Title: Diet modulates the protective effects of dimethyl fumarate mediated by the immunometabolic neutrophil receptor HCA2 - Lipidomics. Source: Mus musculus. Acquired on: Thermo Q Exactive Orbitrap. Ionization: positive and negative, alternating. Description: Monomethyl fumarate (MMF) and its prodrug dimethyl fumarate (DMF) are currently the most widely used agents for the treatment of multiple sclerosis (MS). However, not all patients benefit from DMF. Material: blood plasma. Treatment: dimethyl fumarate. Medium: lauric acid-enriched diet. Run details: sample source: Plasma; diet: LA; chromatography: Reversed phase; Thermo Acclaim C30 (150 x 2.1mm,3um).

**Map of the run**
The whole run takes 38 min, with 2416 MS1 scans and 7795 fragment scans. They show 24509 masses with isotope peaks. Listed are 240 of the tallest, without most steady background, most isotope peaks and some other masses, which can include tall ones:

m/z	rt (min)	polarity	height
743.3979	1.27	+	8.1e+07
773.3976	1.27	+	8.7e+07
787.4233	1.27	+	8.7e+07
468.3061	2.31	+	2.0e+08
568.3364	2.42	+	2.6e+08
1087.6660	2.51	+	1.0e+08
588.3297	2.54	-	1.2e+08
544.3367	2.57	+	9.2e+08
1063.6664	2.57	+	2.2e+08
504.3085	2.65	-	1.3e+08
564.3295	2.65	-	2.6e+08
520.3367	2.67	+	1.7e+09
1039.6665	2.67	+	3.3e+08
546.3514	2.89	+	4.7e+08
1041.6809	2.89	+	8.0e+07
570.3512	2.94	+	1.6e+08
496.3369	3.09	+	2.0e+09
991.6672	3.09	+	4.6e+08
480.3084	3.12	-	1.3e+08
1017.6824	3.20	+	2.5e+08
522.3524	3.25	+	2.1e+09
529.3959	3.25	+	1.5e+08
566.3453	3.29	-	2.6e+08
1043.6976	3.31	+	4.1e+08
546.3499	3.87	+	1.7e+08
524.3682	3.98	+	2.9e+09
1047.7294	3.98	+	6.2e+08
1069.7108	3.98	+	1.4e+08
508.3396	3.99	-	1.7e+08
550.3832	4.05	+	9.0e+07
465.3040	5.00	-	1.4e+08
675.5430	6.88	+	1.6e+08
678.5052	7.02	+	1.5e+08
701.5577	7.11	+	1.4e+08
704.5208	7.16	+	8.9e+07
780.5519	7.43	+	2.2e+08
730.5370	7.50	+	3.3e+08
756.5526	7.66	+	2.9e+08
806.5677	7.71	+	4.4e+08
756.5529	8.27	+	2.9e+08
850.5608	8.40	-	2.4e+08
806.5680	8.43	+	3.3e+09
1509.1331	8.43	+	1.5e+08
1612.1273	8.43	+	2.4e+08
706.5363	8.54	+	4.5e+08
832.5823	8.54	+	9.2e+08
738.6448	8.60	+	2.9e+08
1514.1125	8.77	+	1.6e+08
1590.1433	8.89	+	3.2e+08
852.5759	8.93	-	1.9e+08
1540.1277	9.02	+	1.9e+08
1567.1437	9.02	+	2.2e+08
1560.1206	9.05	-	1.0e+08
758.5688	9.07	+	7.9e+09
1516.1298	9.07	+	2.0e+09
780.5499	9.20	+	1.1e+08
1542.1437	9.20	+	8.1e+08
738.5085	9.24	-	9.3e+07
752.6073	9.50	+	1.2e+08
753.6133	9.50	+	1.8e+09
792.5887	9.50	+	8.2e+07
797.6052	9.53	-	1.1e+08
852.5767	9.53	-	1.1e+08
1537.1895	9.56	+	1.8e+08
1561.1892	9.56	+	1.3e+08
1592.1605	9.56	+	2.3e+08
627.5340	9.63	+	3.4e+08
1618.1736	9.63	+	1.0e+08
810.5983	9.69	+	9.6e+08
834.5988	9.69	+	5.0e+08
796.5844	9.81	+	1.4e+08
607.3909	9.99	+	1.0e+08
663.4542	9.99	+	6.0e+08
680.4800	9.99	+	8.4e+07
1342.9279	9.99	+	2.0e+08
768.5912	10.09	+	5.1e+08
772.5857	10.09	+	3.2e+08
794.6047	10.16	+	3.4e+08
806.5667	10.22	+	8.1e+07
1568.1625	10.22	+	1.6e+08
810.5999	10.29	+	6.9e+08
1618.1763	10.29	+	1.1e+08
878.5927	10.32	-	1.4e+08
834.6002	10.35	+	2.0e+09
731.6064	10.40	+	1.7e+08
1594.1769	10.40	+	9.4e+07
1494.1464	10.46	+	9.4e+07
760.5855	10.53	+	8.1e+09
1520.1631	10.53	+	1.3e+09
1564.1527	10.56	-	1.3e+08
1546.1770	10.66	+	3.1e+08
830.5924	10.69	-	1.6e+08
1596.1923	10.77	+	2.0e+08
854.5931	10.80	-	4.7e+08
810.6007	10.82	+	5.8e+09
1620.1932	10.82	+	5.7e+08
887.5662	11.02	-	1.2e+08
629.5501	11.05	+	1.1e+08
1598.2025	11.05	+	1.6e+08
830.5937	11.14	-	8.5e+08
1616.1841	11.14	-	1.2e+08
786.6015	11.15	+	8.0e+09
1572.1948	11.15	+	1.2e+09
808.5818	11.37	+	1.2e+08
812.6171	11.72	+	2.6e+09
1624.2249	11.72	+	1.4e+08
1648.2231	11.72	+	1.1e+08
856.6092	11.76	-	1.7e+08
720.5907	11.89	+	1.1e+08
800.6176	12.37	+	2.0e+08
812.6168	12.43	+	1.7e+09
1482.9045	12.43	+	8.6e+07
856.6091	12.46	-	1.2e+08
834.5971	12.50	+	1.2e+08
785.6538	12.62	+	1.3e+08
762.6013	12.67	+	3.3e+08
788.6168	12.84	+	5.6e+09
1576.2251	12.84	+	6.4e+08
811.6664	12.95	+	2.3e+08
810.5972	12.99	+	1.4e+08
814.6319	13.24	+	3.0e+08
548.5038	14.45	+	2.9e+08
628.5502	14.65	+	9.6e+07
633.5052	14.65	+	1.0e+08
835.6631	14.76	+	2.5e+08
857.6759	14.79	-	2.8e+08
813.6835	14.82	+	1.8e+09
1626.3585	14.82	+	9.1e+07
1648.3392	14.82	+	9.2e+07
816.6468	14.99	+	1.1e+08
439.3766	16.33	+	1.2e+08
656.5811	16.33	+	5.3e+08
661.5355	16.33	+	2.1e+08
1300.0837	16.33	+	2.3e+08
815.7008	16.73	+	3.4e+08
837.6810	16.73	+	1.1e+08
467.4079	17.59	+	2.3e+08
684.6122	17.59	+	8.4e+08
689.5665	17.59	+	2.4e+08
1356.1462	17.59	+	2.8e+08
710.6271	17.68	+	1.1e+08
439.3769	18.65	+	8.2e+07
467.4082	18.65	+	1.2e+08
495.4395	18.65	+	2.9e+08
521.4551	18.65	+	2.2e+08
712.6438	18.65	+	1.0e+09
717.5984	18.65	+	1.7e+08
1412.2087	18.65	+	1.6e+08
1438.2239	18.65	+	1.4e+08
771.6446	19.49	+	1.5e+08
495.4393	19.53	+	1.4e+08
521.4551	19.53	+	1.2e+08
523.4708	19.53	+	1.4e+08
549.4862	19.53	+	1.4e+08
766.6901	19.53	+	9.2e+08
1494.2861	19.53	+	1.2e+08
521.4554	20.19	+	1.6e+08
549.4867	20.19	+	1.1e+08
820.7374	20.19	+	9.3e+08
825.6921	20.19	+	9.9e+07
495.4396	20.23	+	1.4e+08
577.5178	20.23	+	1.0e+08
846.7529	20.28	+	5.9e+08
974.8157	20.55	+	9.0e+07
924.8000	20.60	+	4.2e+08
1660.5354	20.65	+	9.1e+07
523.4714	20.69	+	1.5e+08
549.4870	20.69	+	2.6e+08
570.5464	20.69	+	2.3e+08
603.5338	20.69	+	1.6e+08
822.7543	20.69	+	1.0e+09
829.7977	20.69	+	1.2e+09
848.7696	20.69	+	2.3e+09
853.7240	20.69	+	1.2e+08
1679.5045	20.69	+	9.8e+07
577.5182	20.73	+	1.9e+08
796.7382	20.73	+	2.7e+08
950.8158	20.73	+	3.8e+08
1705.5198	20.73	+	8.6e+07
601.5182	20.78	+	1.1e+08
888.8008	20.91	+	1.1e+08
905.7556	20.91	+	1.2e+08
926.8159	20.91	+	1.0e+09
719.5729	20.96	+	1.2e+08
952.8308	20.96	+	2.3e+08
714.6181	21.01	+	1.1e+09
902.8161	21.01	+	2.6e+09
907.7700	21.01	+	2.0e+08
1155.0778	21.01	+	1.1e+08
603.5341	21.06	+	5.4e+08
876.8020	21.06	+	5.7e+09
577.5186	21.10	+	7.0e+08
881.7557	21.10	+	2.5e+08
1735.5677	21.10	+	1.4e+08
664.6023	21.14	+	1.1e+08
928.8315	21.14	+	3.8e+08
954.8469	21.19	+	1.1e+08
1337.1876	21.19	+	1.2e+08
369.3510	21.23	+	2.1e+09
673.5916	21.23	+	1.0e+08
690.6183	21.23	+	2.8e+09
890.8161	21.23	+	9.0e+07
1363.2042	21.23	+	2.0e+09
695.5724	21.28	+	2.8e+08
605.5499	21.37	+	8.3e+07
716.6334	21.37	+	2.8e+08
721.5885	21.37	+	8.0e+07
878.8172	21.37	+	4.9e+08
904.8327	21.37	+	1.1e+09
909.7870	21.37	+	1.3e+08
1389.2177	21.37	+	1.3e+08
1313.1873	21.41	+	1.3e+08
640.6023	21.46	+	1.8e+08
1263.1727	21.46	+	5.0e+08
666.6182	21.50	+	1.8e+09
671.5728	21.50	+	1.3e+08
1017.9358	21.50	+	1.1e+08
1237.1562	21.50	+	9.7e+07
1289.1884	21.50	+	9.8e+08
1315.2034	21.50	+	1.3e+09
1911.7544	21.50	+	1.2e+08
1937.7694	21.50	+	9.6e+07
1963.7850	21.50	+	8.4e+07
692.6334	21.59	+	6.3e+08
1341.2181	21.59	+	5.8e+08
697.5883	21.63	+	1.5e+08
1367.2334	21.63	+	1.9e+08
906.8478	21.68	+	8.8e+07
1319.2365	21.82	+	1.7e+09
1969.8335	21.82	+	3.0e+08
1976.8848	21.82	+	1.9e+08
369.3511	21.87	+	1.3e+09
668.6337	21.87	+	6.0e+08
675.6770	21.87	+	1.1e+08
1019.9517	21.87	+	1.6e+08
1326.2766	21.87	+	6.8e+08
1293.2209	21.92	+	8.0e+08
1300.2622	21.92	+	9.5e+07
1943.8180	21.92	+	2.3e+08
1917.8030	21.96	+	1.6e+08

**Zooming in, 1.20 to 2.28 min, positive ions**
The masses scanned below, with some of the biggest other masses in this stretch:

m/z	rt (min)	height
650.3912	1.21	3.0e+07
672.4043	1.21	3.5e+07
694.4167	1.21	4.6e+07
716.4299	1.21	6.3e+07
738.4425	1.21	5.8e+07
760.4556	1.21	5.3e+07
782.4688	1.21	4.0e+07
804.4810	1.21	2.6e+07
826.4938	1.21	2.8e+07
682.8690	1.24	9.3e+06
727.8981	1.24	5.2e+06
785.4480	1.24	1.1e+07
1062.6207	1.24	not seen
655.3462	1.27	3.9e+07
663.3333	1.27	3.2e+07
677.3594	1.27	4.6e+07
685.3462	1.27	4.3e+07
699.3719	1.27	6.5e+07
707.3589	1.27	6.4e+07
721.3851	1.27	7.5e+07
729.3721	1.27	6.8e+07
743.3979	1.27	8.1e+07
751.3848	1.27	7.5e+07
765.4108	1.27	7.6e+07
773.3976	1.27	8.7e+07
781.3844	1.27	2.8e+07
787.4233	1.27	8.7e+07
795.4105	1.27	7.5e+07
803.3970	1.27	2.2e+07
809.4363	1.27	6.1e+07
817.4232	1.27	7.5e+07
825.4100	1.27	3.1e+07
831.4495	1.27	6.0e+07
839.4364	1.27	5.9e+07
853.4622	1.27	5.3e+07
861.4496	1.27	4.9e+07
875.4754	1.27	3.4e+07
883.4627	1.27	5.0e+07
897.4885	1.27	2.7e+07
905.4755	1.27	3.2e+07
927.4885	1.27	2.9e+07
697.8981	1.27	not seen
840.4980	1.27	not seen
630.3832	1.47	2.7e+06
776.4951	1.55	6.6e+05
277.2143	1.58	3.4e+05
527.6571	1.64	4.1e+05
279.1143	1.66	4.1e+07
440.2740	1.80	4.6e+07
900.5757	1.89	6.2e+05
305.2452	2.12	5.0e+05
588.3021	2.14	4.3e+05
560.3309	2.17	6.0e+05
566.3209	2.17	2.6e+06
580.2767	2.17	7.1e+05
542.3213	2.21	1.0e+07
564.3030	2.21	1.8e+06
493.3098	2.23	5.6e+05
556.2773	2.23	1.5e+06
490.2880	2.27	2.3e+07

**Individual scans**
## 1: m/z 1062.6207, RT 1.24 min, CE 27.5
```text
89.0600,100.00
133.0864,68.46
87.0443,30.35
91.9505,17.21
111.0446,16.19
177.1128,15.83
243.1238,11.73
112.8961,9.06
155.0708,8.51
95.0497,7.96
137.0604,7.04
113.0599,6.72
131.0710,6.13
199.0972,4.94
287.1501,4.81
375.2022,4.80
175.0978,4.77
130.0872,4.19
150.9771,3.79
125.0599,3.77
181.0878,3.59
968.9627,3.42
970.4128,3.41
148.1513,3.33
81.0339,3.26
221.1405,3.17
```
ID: By mass alone: 89.0600 C4H9O2+, 87.0443 C4H7O2+. Possible markers: 89.0600 (polyethylene glycol unit).

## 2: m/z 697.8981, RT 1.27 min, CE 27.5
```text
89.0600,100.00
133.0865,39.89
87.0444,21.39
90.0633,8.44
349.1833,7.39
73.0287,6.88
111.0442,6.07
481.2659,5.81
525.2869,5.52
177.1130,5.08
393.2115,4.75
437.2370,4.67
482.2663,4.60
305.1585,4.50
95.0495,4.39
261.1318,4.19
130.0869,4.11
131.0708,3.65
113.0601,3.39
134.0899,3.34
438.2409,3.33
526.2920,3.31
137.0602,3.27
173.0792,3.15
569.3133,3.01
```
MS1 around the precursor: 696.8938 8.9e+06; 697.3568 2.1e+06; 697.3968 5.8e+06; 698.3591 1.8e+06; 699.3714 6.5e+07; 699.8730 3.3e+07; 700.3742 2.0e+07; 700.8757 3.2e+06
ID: By mass alone: 89.0600 C4H9O2+, 87.0444 C4H7O2+, 73.0287 C3H5O2+. Possible markers: 89.0600 (polyethylene glycol unit).

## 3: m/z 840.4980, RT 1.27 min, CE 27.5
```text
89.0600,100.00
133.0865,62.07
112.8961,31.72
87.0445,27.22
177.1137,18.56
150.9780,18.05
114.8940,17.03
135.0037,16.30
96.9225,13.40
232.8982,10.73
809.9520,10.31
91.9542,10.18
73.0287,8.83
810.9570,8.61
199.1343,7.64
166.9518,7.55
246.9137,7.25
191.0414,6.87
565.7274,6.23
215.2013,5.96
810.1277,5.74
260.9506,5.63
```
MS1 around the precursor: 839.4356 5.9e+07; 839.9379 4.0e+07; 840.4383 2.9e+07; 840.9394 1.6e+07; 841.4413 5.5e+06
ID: By mass alone: 89.0600 C4H9O2+, 87.0445 C4H7O2+, 73.0287 C3H5O2+. Possible markers: 89.0600 (polyethylene glycol unit).

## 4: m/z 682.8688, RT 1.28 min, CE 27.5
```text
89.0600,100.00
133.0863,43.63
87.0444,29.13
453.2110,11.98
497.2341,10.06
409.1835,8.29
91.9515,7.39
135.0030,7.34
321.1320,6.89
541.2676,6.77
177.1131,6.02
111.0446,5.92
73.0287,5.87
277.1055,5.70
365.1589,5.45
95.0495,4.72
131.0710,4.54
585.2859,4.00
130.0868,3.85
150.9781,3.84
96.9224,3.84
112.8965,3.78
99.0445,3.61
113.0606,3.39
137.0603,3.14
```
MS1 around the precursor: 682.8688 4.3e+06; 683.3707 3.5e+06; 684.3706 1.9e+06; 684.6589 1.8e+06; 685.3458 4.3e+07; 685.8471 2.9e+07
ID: By mass alone: 89.0600 C4H9O2+, 87.0444 C4H7O2+, 73.0287 C3H5O2+. Possible markers: 89.0600 (polyethylene glycol unit).

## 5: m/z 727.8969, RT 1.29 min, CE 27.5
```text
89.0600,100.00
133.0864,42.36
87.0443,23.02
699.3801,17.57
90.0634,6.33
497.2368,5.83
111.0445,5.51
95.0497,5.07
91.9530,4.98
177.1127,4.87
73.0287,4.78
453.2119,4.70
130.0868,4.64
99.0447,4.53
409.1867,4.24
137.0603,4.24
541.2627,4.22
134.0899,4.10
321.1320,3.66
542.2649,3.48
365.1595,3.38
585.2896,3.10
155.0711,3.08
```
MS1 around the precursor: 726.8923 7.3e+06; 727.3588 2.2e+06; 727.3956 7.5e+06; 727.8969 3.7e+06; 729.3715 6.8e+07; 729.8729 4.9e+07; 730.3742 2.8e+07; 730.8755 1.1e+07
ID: By mass alone: 89.0600 C4H9O2+, 87.0443 C4H7O2+. Possible markers: 89.0600 (polyethylene glycol unit).

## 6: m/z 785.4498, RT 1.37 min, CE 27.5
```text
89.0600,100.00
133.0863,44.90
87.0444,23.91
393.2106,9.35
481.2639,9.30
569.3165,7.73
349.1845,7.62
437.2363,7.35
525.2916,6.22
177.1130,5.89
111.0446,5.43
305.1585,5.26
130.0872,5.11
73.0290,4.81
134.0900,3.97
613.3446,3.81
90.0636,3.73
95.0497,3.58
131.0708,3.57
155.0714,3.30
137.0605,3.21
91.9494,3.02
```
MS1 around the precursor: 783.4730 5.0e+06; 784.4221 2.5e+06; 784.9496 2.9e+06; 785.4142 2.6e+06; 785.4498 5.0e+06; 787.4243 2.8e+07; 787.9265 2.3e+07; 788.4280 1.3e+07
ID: By mass alone: 89.0600 C4H9O2+, 87.0444 C4H7O2+. Possible markers: 89.0600 (polyethylene glycol unit).

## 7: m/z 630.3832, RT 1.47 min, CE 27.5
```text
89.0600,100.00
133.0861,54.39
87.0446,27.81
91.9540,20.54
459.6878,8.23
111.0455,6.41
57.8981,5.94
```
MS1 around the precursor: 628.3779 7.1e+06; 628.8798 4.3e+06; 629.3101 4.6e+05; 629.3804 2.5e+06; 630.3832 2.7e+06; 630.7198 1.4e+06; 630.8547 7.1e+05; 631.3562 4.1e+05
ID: Ion formula probably C28H52N7O9+. The call may need more than this one scan.

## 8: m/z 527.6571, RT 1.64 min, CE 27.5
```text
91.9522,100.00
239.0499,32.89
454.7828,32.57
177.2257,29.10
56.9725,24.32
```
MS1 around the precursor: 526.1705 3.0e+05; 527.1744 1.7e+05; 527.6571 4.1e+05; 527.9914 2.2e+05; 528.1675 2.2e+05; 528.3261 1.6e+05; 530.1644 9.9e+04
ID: Reads as inorganic or metal-containing ion.

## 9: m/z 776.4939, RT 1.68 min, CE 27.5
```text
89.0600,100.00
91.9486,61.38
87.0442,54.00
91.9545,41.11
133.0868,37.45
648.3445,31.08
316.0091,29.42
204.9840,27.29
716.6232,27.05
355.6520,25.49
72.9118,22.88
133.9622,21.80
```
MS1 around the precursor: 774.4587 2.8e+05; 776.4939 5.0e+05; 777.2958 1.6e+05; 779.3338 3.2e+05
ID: By mass alone: 89.0600 C4H9O2+, 87.0442 C4H7O2+. Possible markers: 89.0600 (polyethylene glycol unit).

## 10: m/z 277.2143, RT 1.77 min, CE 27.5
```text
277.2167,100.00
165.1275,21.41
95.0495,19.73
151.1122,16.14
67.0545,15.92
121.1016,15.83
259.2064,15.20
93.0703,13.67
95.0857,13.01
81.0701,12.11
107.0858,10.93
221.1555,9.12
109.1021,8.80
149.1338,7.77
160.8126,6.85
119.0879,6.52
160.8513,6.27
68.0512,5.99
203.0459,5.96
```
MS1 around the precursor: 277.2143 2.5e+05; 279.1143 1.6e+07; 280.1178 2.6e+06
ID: Mass differences fit H2O to 259.2064. Ion formula probably C18H29O2+.

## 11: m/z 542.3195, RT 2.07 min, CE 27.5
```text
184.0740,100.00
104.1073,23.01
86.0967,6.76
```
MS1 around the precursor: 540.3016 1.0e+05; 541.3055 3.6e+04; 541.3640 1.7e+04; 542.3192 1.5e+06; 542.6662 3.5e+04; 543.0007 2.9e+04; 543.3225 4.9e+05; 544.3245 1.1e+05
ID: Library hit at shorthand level: LPC 20:5 | C28H48NO7P | [M+H]+. Double-bond position and branching are not determined. Class: lysophosphatidylcholine.

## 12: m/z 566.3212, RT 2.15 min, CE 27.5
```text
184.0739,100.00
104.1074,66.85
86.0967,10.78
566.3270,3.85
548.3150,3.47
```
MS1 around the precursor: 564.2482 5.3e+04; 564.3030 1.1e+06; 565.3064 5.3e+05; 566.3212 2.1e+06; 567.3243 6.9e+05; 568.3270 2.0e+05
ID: Tentatively the lipid LPC 22:7 (C30H48NO7P, [M+H]+).

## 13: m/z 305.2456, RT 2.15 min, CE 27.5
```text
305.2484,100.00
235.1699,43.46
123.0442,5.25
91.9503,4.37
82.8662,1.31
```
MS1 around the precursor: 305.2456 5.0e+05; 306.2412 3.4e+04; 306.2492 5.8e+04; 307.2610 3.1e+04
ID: Ion formula probably C20H33O2+.

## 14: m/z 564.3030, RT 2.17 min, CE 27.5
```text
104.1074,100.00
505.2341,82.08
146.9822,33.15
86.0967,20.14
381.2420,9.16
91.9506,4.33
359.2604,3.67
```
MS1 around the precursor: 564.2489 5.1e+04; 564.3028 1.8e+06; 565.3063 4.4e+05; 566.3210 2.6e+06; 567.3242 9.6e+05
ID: Comes out with scan 11, and together they fit one molecule, C28H48NO7P, as [M+H]+ there and [M+Na]+ here. Mass differences fit C3H9N to 505.2341. Tentatively the lipid LPC 20:5 (C28H48NO7P, [M+Na]+).

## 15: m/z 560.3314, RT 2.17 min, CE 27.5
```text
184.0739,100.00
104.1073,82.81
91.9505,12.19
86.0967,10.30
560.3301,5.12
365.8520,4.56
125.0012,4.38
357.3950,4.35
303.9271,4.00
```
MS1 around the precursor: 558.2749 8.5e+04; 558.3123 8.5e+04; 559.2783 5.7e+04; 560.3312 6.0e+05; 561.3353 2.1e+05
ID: By mass alone: 104.1073 C5H14NO+, 86.0967 C5H12N+. Possible markers: 104.1073 (choline).

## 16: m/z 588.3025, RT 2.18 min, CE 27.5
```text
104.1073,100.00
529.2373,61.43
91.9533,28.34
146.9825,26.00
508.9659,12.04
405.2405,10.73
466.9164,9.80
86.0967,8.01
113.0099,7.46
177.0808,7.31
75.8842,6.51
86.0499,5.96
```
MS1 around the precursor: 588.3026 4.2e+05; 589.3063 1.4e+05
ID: Appears at about the same time as scan 12, and together they fit one molecule, C30H48NO7P, as [M+H]+ there and [M+Na]+ here. Tentatively the lipid LPC 22:7 (C30H48NO7P, [M+Na]+).

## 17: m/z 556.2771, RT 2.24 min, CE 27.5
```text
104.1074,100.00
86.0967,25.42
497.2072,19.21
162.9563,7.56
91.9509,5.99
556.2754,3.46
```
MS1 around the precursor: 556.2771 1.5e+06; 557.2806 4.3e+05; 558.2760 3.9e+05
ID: Mass differences fit C3H9N to 497.2072. Probably LPC 18:3, C26H48NO7P, as [M+K]+.

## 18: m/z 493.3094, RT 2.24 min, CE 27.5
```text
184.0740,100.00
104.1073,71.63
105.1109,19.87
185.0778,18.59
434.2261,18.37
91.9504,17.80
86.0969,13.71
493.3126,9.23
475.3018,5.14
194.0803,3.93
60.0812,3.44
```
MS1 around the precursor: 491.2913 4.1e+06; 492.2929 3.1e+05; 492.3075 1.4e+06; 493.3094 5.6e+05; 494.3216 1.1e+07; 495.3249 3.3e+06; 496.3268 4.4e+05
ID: Tentatively the lipid LPC 16:2 (C24H46NO7P, [M+H]+). What was isolated is the M+1 isotope of that ion.

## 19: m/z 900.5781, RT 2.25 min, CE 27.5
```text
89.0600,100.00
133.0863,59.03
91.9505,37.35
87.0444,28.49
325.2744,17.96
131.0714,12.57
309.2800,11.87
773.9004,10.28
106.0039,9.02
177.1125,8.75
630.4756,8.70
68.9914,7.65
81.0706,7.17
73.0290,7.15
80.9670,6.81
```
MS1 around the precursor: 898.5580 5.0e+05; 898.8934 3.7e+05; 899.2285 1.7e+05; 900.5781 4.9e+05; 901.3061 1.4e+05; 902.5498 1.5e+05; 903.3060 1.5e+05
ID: By mass alone: 89.0600 C4H9O2+, 87.0444 C4H7O2+, 81.0706 C6H9+, 73.0290 C3H5O2+. Possible markers: 89.0600 (polyethylene glycol unit).

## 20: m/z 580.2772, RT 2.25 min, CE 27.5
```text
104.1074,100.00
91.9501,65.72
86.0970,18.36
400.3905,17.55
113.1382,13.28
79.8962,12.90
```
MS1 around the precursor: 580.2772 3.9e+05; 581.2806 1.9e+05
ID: Comes out with scan 11, and together they fit one molecule, C28H48NO7P, as [M+H]+ there and [M+K]+ here. Tentatively the lipid LPC 20:5 (C28H48NO7P, [M+K]+). This scan alone may not settle the call.

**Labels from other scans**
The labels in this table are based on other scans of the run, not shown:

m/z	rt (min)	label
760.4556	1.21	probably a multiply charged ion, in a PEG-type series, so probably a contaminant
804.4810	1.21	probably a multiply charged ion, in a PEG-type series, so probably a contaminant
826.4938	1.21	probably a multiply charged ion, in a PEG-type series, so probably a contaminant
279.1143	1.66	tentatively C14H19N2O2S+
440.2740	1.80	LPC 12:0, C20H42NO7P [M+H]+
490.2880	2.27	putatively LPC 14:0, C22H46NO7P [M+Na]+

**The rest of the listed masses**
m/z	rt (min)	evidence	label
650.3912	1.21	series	probably a PEG-type polymer or detergent, one of a series with steps of C2H4O
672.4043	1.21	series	probably a PEG-type polymer or detergent, one of a series with steps of C2H4O
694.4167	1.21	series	probably a PEG-type polymer or detergent, one of a series with steps of C2H4O
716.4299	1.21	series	probably a PEG-type polymer or detergent, one of a series with steps of C2H4O
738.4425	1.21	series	probably a PEG-type polymer or detergent, one of a series with steps of C2H4O
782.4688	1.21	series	probably a PEG-type polymer or detergent, one of a series with steps of C2H4O
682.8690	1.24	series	probably a PEG-type polymer or detergent, one of a series with steps of C2H4O
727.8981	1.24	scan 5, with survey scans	probably an isotope peak of 726.8944
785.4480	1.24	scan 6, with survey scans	probably an isotope peak of 784.9463
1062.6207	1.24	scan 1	not assigned
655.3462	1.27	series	probably a PEG-type polymer or detergent, one of a series with steps of C2H4O
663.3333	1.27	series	probably a PEG-type polymer or detergent, one of a series with steps of C2H4O
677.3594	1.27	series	probably a PEG-type polymer or detergent, one of a series with steps of C2H4O
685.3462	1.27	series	probably a PEG-type polymer or detergent, one of a series with steps of C2H4O
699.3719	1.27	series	probably a PEG-type polymer or detergent, one of a series with steps of C2H4O
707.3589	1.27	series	probably a PEG-type polymer or detergent, one of a series with steps of C2H4O
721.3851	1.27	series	probably a PEG-type polymer or detergent, one of a series with steps of C2H4O
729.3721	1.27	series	probably a PEG-type polymer or detergent, one of a series with steps of C2H4O
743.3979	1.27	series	probably a PEG-type polymer or detergent, one of a series with steps of C2H4O
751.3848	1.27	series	probably a PEG-type polymer or detergent, one of a series with steps of C2H4O
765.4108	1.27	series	probably a PEG-type polymer or detergent, one of a series with steps of C2H4O
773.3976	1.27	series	probably a PEG-type polymer or detergent, one of a series with steps of C2H4O
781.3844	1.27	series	probably a PEG-type polymer or detergent, one of a series with steps of C2H4O
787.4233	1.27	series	probably a PEG-type polymer or detergent, one of a series with steps of C2H4O
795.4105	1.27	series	probably a PEG-type polymer or detergent, one of a series with steps of C2H4O
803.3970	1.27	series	probably a PEG-type polymer or detergent, one of a series with steps of C2H4O
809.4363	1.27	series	probably a PEG-type polymer or detergent, one of a series with steps of C2H4O
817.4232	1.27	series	probably a PEG-type polymer or detergent, one of a series with steps of C2H4O
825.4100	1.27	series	probably a PEG-type polymer or detergent, one of a series with steps of C2H4O
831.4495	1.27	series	probably a PEG-type polymer or detergent, one of a series with steps of C2H4O
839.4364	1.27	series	probably a PEG-type polymer or detergent, one of a series with steps of C2H4O
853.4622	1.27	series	probably a PEG-type polymer or detergent, one of a series with steps of C2H4O
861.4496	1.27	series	probably a PEG-type polymer or detergent, one of a series with steps of C2H4O
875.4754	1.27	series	probably a PEG-type polymer or detergent, one of a series with steps of C2H4O
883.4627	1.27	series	probably a PEG-type polymer or detergent, one of a series with steps of C2H4O
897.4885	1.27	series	probably a PEG-type polymer or detergent, one of a series with steps of C2H4O
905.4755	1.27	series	probably a PEG-type polymer or detergent, one of a series with steps of C2H4O
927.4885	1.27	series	probably a PEG-type polymer or detergent, one of a series with steps of C2H4O
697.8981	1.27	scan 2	not assigned
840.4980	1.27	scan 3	not assigned
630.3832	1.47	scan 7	tentatively C28H52N7O9+
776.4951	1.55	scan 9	not assigned
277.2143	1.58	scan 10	tentatively C18H29O2+
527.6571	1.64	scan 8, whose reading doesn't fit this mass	not assigned
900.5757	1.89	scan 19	not assigned
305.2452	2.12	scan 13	tentatively C20H33O2+
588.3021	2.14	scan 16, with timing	probably [M+Na]+ of the molecule that gives 566.3209 (tentatively LPC 22:7)
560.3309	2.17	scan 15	not assigned
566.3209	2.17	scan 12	tentatively LPC 22:7, C30H48NO7P [M+H]+
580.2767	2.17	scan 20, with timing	probably [M+K]+ of the molecule that gives 542.3213 (putatively LPC 20:5)
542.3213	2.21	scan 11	putatively LPC 20:5, C28H48NO7P [M+H]+
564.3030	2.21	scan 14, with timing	probably [M+Na]+ of the molecule that gives 542.3213 (putatively LPC 20:5)
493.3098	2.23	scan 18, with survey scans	probably an isotope peak of 492.3072
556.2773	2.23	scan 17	likely LPC 18:3, C26H48NO7P [M+K]+

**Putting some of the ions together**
- At 2.17 min, 2 masses probably come from one molecule, tentatively LPC 22:7 (C30H48NO7P): 566.3209 [M+H]+ and 588.3021 [M+Na]+.
- At 2.21 min, 3 masses probably come from one molecule, putatively LPC 20:5 (C28H48NO7P): 542.3213 [M+H]+, 564.3030 [M+Na]+ and 580.2767 [M+K]+.